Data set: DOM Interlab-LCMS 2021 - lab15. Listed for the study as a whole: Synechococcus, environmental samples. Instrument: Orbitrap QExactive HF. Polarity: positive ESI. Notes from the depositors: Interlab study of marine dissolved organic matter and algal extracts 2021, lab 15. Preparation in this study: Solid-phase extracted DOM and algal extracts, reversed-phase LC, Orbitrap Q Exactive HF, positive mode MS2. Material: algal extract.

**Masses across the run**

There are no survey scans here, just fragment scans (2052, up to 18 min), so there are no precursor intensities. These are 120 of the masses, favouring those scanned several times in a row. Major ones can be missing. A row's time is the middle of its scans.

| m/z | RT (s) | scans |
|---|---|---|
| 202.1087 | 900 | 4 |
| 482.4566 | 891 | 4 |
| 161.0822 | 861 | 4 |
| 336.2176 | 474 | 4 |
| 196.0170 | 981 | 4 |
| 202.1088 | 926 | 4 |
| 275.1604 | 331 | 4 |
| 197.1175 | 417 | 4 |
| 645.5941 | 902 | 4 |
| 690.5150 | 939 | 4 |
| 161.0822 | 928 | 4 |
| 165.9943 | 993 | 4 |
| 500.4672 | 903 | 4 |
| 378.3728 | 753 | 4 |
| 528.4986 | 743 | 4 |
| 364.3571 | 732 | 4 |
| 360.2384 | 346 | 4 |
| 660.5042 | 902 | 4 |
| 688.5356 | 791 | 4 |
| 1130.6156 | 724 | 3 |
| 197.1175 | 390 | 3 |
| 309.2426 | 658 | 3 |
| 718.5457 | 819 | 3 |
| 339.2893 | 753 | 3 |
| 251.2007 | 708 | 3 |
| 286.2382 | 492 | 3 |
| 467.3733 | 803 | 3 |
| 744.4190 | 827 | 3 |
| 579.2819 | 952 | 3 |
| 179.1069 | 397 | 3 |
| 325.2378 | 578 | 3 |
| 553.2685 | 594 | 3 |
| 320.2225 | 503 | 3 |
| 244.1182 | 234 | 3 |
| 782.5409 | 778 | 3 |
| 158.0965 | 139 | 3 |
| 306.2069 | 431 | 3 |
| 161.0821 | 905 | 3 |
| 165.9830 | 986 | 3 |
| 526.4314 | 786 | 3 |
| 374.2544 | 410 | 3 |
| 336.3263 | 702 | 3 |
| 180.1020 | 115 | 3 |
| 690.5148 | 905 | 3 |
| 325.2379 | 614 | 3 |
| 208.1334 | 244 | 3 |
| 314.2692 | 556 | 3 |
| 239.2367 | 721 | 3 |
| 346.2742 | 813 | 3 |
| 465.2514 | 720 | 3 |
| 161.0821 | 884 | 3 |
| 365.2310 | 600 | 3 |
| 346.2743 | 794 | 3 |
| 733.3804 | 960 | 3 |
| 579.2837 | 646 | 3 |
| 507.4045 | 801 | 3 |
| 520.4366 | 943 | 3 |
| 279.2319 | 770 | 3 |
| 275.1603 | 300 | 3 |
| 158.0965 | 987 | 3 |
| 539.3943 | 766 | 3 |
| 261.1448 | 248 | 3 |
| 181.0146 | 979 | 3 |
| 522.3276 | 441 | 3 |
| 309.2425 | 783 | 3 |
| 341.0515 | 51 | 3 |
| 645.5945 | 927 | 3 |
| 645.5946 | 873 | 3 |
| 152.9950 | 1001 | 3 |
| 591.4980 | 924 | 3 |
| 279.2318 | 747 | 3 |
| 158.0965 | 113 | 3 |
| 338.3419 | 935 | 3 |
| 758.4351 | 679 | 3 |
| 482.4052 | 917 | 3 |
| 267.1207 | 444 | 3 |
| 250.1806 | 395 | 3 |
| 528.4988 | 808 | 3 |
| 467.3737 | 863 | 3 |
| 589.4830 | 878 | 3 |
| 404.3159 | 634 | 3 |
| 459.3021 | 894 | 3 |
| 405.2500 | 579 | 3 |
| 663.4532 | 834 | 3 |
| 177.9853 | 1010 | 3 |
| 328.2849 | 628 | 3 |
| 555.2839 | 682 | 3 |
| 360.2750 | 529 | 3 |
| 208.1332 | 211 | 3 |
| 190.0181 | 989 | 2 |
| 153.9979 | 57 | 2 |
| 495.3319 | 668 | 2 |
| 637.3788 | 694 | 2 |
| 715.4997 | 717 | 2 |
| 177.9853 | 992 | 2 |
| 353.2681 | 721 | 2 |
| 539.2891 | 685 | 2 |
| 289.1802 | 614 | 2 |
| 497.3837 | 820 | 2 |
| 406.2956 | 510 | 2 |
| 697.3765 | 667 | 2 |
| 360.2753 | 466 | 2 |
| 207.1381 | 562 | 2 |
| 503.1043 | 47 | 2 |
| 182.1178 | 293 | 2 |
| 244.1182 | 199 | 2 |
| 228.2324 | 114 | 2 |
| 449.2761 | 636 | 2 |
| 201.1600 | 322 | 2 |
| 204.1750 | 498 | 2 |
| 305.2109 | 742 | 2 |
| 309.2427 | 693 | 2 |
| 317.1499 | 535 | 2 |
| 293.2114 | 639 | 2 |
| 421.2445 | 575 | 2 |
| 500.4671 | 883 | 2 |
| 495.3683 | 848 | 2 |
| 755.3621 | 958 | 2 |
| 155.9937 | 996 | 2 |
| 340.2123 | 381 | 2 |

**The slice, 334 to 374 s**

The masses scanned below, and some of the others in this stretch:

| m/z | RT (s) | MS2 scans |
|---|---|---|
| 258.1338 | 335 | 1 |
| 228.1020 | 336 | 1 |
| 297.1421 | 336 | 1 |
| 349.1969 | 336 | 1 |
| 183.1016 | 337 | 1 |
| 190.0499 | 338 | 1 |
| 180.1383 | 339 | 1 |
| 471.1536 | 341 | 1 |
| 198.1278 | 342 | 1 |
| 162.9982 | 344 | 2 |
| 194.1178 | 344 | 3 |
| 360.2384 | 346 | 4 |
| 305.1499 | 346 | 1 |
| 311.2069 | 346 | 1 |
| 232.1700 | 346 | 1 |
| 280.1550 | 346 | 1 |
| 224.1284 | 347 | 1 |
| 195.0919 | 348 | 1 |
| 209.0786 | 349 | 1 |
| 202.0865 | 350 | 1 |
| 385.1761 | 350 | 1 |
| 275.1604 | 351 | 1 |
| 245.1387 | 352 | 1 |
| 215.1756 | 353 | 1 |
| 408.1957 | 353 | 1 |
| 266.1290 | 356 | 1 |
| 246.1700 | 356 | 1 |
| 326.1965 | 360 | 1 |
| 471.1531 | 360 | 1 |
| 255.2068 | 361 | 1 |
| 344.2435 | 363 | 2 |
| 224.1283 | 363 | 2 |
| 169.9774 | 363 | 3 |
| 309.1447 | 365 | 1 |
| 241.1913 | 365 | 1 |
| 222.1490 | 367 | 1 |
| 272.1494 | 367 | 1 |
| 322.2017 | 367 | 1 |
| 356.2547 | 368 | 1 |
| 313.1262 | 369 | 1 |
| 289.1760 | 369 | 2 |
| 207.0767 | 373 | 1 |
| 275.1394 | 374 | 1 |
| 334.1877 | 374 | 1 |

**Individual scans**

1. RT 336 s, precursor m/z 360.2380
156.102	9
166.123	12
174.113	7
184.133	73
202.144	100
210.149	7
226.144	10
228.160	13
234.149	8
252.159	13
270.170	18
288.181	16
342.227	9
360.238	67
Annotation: Ion C18H34NO6+, likely [M+H]+ of C18H33NO6; structure open. Confidence 0.92.
Assigned peaks:
360.238 C18H34NO6+ (precursor)
342.227 C18H32NO5+ (H2O lost)
288.181 C14H26NO5+ (C4H8O lost)
270.170 C14H24NO4+ (C4H10O2 lost)
228.160 C12H22NO3+
226.144 C12H20NO3+
210.149 C12H20NO2+
202.144 C10H20NO3+
184.133 C10H18NO2+
174.113 C8H16NO3+
166.123 C10H16NO+
156.102 C8H14NO2+

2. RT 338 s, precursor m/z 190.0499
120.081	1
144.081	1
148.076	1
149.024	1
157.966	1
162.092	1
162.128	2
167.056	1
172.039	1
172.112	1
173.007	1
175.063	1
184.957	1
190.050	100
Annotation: Tentative composition C10H8NO3+.

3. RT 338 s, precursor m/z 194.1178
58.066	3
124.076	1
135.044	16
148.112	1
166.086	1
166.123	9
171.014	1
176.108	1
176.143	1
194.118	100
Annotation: Ion C11H16NO2+, likely [M+H]+ of C11H15NO2; structure open. Confidence 0.79.
Assigned peaks:
194.118 C11H16NO2+ (precursor)
166.123 C10H16NO+ (CO lost)
166.086 C9H12NO2+ (C2H4 lost)
148.112 C10H14N+ (CH2O2 lost)
135.044 C8H7O2+ (C3H9N lost)
124.076 C7H10NO+ (C4H6O lost)
58.066 C3H8N+
Ranked candidates for C11H15NO2 [M+H]+:
2-phenyl-2-(propylamino)acetic acid, CCCNC(C(=O)O)c1ccccc1 0.18
none of these 0.82

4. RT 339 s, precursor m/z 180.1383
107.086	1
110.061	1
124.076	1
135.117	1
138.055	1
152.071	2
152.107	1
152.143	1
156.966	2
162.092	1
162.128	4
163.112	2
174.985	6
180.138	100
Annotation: Composition C11H18NO+; not identified further. Confidence 0.96.
Assigned peaks:
180.138 C11H18NO+ (precursor)
163.112 C11H15O+ (NH3 lost)
162.128 C11H16N+ (H2O lost)
152.143 C10H18N+ (CO lost)
152.107 C9H14NO+ (C2H4 lost)
135.117 C10H15+ (CH3NO lost)
124.076 C7H10NO+ (C4H8 lost)
110.061 C6H8NO+ (C5H10 lost)
107.086 C8H11+ (C3H7NO lost)

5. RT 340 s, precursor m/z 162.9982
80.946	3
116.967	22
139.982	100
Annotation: Reads as inorganic or metal-containing ion. Confidence 0.80.

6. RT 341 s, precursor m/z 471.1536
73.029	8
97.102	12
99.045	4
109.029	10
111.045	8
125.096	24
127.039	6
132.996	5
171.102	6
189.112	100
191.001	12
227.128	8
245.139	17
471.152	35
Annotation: Tentatively the lipid SQMG 9:1;O2 (C18H32O13S, [M+H-H2O]+). Confidence 0.77.
Assigned peaks:
471.152 C18H31O12S+ (precursor)
245.139 C12H21O5+
227.128 C12H19O4+
191.001 C6H7O5S+
189.112 C9H17O4+
171.102 C9H15O3+
132.996 C4H5O3S+
127.039 C6H7O3+
125.096 C8H13O+
111.045 C6H7O2+
109.029 C6H5O2+
99.045 C5H7O2+
97.102 C7H13+
73.029 C3H5O2+

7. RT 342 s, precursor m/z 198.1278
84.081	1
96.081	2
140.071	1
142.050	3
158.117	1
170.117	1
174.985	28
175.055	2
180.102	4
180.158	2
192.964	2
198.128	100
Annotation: Low-mass fragments fit 96.081 C6H10N+.

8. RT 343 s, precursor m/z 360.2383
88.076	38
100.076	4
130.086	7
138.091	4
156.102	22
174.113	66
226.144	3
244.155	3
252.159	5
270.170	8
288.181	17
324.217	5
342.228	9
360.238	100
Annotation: Ion C18H34NO6+, likely [M+H]+ of C18H33NO6; structure open. Confidence 0.87.
Assigned peaks:
360.238 C18H34NO6+ (precursor)
342.228 C18H32NO5+ (H2O lost)
324.217 C18H30NO4+ (2 H2O lost)
288.181 C14H26NO5+ (C4H8O lost)
270.170 C14H24NO4+ (C4H10O2 lost)
244.155 C12H22NO4+
226.144 C12H20NO3+
174.113 C8H16NO3+
156.102 C8H14NO2+
138.091 C8H12NO+
130.086 C6H12NO2+
100.076 C5H10NO+
88.076 C4H10NO+

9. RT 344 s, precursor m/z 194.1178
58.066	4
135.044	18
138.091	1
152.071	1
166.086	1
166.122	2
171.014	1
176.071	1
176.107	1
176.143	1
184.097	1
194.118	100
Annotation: [M]+ of C11H16NO2; a weak lead is (4-carboxyphenyl)methyl-trimethylazanium, C[N+](C)(C)Cc1ccc(C(=O)O)cc1 or something close to it. Confidence 0.52.
Assigned peaks:
194.118 C11H16NO2+ (precursor)
176.107 C11H14NO+ (H2O lost)
166.122 C10H16NO+ (CO lost)
138.091 C8H12NO+ (C3H4O lost)
135.044 C8H7O2+ (C3H9N lost)
58.066 C3H8N+
Ranked candidates for C11H16NO2 [M]+:
(4-carboxyphenyl)methyl-trimethylazanium, C[N+](C)(C)Cc1ccc(C(=O)O)cc1 0.33
(3-carboxyphenyl)methyl-trimethylazanium, C[N+](C)(C)Cc1cccc(C(=O)O)c1 0.06
none of these 0.61

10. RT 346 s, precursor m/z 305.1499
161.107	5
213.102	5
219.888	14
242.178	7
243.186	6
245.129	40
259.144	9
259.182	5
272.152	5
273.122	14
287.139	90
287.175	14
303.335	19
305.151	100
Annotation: Ion C16H21N2O4+, likely [M+H]+ of C16H20N2O4; structure open. Confidence 0.79.
Assigned peaks:
305.151 C16H21N2O4+ (precursor)
287.139 C16H19N2O3+ (H2O lost)
245.129 C14H17N2O2+ (C2H4O2 lost)
213.102 C13H13N2O+ (C3H8O3 lost)
161.107 C10H13N2+

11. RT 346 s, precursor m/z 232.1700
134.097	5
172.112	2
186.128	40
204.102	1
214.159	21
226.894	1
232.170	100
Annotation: Ion C15H22NO+, likely [M+H]+ of C15H21NO; structure open. Confidence 0.89.
Assigned peaks:
232.170 C15H22NO+ (precursor)
214.159 C15H20N+ (H2O lost)
186.128 C13H16N+ (C2H6O lost)
172.112 C12H14N+ (C3H8O lost)
134.097 C9H12N+ (C6H10O lost)

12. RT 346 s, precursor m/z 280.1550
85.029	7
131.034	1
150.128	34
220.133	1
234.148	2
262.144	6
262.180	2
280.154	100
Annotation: Composition C15H22NO4+; not identified further. Confidence 0.99.
Assigned peaks:
280.154 C15H22NO4+ (precursor)
262.144 C15H20NO3+ (H2O lost)
150.128 C10H16N+
85.029 C4H5O2+

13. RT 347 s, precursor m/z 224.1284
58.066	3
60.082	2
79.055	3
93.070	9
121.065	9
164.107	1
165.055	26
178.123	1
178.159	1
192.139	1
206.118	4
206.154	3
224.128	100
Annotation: Composition C12H18NO3+; not identified further. Confidence 1.00.
Assigned peaks:
224.128 C12H18NO3+ (precursor)
206.118 C12H16NO2+ (H2O lost)
178.123 C11H16NO+ (CH2O2 lost)
165.055 C9H9O3+ (C3H9N lost)
121.065 C8H9O+
93.070 C7H9+
79.055 C6H7+
60.082 C3H10N+
58.066 C3H8N+

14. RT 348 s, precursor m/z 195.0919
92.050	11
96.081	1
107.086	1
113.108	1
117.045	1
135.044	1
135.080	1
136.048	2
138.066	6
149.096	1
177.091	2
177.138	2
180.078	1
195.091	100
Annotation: Tentative composition C13H11N2+.

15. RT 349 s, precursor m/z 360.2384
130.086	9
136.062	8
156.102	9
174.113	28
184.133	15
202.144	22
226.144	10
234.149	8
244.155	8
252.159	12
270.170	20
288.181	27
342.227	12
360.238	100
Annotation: Ion C18H34NO6+, likely [M+H]+ of C18H33NO6; structure open. Confidence 0.90.
Assigned peaks:
360.238 C18H34NO6+ (precursor)
342.227 C18H32NO5+ (H2O lost)
288.181 C14H26NO5+ (C4H8O lost)
270.170 C14H24NO4+ (C4H10O2 lost)
244.155 C12H22NO4+
226.144 C12H20NO3+
202.144 C10H20NO3+
184.133 C10H18NO2+
174.113 C8H16NO3+
156.102 C8H14NO2+
136.062 C4H10NO4+
130.086 C6H12NO2+

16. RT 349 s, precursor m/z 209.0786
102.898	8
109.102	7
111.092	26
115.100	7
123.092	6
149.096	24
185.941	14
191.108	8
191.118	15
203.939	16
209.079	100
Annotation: Low-mass fragments fit 109.102 C8H13+.

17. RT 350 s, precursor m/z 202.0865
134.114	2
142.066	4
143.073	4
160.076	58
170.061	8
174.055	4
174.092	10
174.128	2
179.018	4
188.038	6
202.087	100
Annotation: Composition C12H12NO2+; not identified further. Confidence 1.00. Likely class: Indoles and derivatives.
Assigned peaks:
202.087 C12H12NO2+ (precursor)
174.092 C11H12NO+ (CO lost)
174.055 C10H8NO2+ (C2H4 lost)
170.061 C11H8NO+ (CH4O lost)
160.076 C10H10NO+ (C2H2O lost)
142.066 C10H8N+ (C2H4O2 lost)

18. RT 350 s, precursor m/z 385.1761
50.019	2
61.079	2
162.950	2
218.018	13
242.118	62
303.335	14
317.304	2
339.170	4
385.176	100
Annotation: Composition C21H25N2O5+; not identified further. Confidence 0.93.
Assigned peaks:
385.176 C21H25N2O5+ (precursor)
242.118 C15H16NO2+
Ranked candidates for C21H24N2O5 [M+H]+:
CC1OCC(=O)C1NC(=O)C1(NC(=O)c2cc3ccccc3o2)CCCCC1 0.11
CC(=O)Oc1ccccc1C1=CC(=O)N(C(C)=O)C2CCCCC2N1C(C)=O 0.03
none of these 0.86

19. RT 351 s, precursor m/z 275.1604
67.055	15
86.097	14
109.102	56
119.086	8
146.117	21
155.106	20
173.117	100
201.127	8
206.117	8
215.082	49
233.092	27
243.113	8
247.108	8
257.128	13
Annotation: Tentative composition C12H23N2O5+. This scan alone may not settle the call. Confidence 0.74.
Assigned peaks:
173.117 C9H17O3+
155.106 C9H15O2+
146.117 C7H16NO2+
119.086 C9H11+
109.102 C8H13+
86.097 C5H12N+
67.055 C5H7+

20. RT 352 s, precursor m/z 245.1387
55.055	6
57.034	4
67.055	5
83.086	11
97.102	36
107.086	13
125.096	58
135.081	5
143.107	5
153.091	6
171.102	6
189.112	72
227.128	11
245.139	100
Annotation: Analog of Diethyl 2-methyl-3-oxosuccinate (CCOC(=O)C(=O)C(C)C(=O)OCC); mass difference +42.0470, +C3H6. Likely C12H20O5, observed as [M+H]+. Treat the relationship as a lead only.
Assigned peaks:
245.139 C12H21O5+ (precursor)
189.112 C9H17O4+ (C3H4O lost)
171.102 C9H15O3+ (C3H6O2 lost)
153.091 C9H13O2+ (C3H8O3 lost)
135.081 C9H11O+
125.096 C8H13O+
107.086 C8H11+
97.102 C7H13+
83.086 C6H11+
67.055 C5H7+
57.034 C3H5O+
55.055 C4H7+

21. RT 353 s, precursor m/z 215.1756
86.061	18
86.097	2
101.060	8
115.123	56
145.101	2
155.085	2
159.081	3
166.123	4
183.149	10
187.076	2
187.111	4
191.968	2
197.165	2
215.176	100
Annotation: Ion C11H23N2O2+, likely [M+H]+ of C11H22N2O2; structure open. Confidence 0.86.
Assigned peaks:
215.176 C11H23N2O2+ (precursor)
183.149 C10H19N2O+ (CH4O lost)
166.123 C10H16NO+
115.123 C6H15N2+
101.060 C5H9O2+
86.061 C4H8NO+

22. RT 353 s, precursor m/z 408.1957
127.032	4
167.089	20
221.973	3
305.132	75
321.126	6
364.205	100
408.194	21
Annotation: Tentative composition C20H30N3O4S+. Confidence 0.85.
Assigned peaks:
408.194 C20H30N3O4S+ (precursor)
364.205 C19H30N3O2S+ (CO2 lost)
305.132 C16H21N2O2S+
167.089 C10H15S+

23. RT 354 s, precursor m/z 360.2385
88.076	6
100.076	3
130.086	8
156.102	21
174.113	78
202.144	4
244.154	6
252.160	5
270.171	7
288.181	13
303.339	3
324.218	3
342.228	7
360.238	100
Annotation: Ion C18H34NO6+, likely [M+H]+ of C18H33NO6; structure open. Confidence 0.86.
Assigned peaks:
360.238 C18H34NO6+ (precursor)
342.228 C18H32NO5+ (H2O lost)
288.181 C14H26NO5+ (C4H8O lost)
270.171 C14H24NO4+ (C4H10O2 lost)
244.154 C12H22NO4+
202.144 C10H20NO3+
174.113 C8H16NO3+
156.102 C8H14NO2+
130.086 C6H12NO2+
100.076 C5H10NO+
88.076 C4H10NO+

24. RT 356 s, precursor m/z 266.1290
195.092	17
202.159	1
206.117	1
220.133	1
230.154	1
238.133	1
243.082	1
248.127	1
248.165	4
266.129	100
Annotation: Ranked ion formulas (unconfirmed): C16H16N3O+, score 0.56. If right, neutral C16H15N3O, [M+H]+.

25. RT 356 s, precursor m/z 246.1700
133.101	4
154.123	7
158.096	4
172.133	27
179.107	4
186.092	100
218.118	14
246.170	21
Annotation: Tentative composition C12H24NO4+.

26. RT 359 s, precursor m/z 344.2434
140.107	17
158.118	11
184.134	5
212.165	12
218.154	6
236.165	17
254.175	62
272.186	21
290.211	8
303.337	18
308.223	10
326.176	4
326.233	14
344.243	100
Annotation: Composition C18H34NO5+; not identified further. Confidence 1.00.
Assigned peaks:
344.243 C18H34NO5+ (precursor)
326.233 C18H32NO4+ (H2O lost)
308.223 C18H30NO3+ (2 H2O lost)
290.211 C18H28NO2+ (3 H2O lost)
272.186 C14H26NO4+ (C4H8O lost)
254.175 C14H24NO3+ (C4H10O2 lost)
212.165 C12H22NO2+
184.134 C10H18NO2+
158.118 C8H16NO2+
140.107 C8H14NO+

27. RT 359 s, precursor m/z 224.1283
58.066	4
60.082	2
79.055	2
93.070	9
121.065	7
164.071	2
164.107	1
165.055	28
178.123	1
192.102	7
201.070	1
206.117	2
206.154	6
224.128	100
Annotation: Composition C12H18NO3+; not identified further. Confidence 1.00.
Assigned peaks:
224.128 C12H18NO3+ (precursor)
206.117 C12H16NO2+ (H2O lost)
192.102 C11H14NO2+ (CH4O lost)
178.123 C11H16NO+ (CH2O2 lost)
165.055 C9H9O3+ (C3H9N lost)
164.071 C9H10NO2+ (C3H8O lost)
121.065 C8H9O+
93.070 C7H9+
79.055 C6H7+
60.082 C3H10N+
58.066 C3H8N+

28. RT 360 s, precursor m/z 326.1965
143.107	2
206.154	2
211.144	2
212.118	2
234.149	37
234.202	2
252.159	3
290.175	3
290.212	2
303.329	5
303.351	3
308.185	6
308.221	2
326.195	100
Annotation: Tentative composition C17H28NO5+. Confidence 0.81.
Assigned peaks:
326.195 C17H28NO5+ (precursor)
290.175 C17H24NO3+ (2 H2O lost)
234.149 C14H20NO2+ (C3H8O3 lost)
206.154 C13H20NO+
143.107 C8H15O2+

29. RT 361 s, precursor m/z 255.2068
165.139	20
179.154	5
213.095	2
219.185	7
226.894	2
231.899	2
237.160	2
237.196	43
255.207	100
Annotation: Tentative composition C14H27N2O2+. Confidence 0.81.
Assigned peaks:
255.207 C14H27N2O2+ (precursor)
237.196 C14H25N2O+ (H2O lost)
219.185 C14H23N2+ (2 H2O lost)
179.154 C11H19N2+ (C3H8O2 lost)
165.139 C10H17N2+ (C4H10O2 lost)

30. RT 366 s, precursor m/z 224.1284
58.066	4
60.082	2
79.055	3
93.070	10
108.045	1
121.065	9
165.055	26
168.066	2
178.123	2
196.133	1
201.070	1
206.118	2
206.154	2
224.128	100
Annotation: Composition C12H18NO3+; not identified further. Confidence 1.00.
Assigned peaks:
224.128 C12H18NO3+ (precursor)
206.118 C12H16NO2+ (H2O lost)
196.133 C11H18NO2+ (CO lost)
178.123 C11H16NO+ (CH2O2 lost)
168.066 C8H10NO3+ (C4H8 lost)
165.055 C9H9O3+ (C3H9N lost)
121.065 C8H9O+
108.045 C6H6NO+
93.070 C7H9+
79.055 C6H7+
60.082 C3H10N+
58.066 C3H8N+

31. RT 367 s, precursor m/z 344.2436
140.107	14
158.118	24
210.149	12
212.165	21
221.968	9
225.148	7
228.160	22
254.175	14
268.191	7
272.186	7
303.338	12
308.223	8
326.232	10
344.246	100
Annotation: Ion C18H34NO5+, likely [M+H]+ of C18H33NO5; structure open. Confidence 0.84.
Assigned peaks:
344.246 C18H34NO5+ (precursor)
326.232 C18H32NO4+ (H2O lost)
308.223 C18H30NO3+ (2 H2O lost)
272.186 C14H26NO4+ (C4H8O lost)
268.191 C15H26NO3+ (C3H8O2 lost)
254.175 C14H24NO3+ (C4H10O2 lost)
228.160 C12H22NO3+
225.148 C13H21O3+
212.165 C12H22NO2+
210.149 C12H20NO2+
158.118 C8H16NO2+
140.107 C8H14NO+

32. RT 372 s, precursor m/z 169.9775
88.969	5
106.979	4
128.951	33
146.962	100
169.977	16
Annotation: Reads as inorganic or metal-containing ion. Confidence 0.80.

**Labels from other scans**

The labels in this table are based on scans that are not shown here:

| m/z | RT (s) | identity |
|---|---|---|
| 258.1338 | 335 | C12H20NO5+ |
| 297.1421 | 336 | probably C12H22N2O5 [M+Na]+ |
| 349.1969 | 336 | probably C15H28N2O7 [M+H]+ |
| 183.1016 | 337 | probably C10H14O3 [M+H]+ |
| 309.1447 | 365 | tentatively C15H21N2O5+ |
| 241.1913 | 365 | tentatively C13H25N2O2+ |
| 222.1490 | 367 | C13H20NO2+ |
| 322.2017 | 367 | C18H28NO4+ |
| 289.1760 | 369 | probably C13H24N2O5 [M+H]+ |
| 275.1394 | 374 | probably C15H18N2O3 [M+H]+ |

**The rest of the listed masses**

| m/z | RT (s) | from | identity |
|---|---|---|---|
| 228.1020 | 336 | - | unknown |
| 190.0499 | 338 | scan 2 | tentatively C10H8NO3+ |
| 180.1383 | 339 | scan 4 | C11H18NO+ |
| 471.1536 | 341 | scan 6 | tentatively SQMG 9:1;O2, C18H32O13S [M+H-H2O]+ |
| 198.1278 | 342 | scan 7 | unknown |
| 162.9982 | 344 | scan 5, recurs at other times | probably an inorganic or metal-containing ion (perhaps background, or a peak's tail) |
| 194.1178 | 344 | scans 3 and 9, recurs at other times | tentatively (4-carboxyphenyl)methyl-trimethylazanium or an isomer, C11H16NO2 [M]+, usually a lab contaminant (perhaps background, or a peak's tail) |
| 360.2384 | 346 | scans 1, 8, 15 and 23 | probably C18H33NO6 [M+H]+ |
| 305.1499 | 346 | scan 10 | probably C16H20N2O4 [M+H]+ |
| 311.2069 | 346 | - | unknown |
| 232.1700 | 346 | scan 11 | probably C15H21NO [M+H]+ |
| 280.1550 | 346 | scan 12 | C15H22NO4+ |
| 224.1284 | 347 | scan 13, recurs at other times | C12H18NO3+ (perhaps background, or a peak's tail) |
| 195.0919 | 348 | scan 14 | tentatively C13H11N2+ |
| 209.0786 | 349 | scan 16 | unknown |
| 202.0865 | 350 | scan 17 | C12H12NO2+ |
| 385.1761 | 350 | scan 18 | C21H25N2O5+ |
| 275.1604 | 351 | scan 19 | tentatively C12H23N2O5+ |
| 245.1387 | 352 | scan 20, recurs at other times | probably C12H20O5 [M+H]+ (perhaps background, or a peak's tail) |
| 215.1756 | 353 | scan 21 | probably C11H22N2O2 [M+H]+ |
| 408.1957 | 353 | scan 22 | tentatively C20H30N3O4S+ |
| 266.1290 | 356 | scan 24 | unknown |
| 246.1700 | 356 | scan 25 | tentatively C12H24NO4+ |
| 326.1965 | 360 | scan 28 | tentatively C17H28NO5+ |
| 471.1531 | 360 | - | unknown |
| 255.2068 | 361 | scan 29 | tentatively C14H27N2O2+ |
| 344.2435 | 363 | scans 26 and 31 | probably C18H33NO5 [M+H]+ |
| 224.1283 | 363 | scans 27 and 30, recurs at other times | C12H18NO3+ (perhaps background, or a peak's tail) |
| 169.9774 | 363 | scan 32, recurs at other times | probably an inorganic or metal-containing ion (perhaps background, or a peak's tail) |
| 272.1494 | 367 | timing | probably [M+H-NH3]+ of the molecule that gives 289.1760 (C13H24N2O5) |
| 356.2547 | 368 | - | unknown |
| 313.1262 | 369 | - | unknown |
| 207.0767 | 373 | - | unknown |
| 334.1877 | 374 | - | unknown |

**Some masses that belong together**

- At 369 s, 2 masses probably come from one molecule, C13H24N2O5: 289.1760 [M+H]+ and 272.1494 [M+H-NH3]+.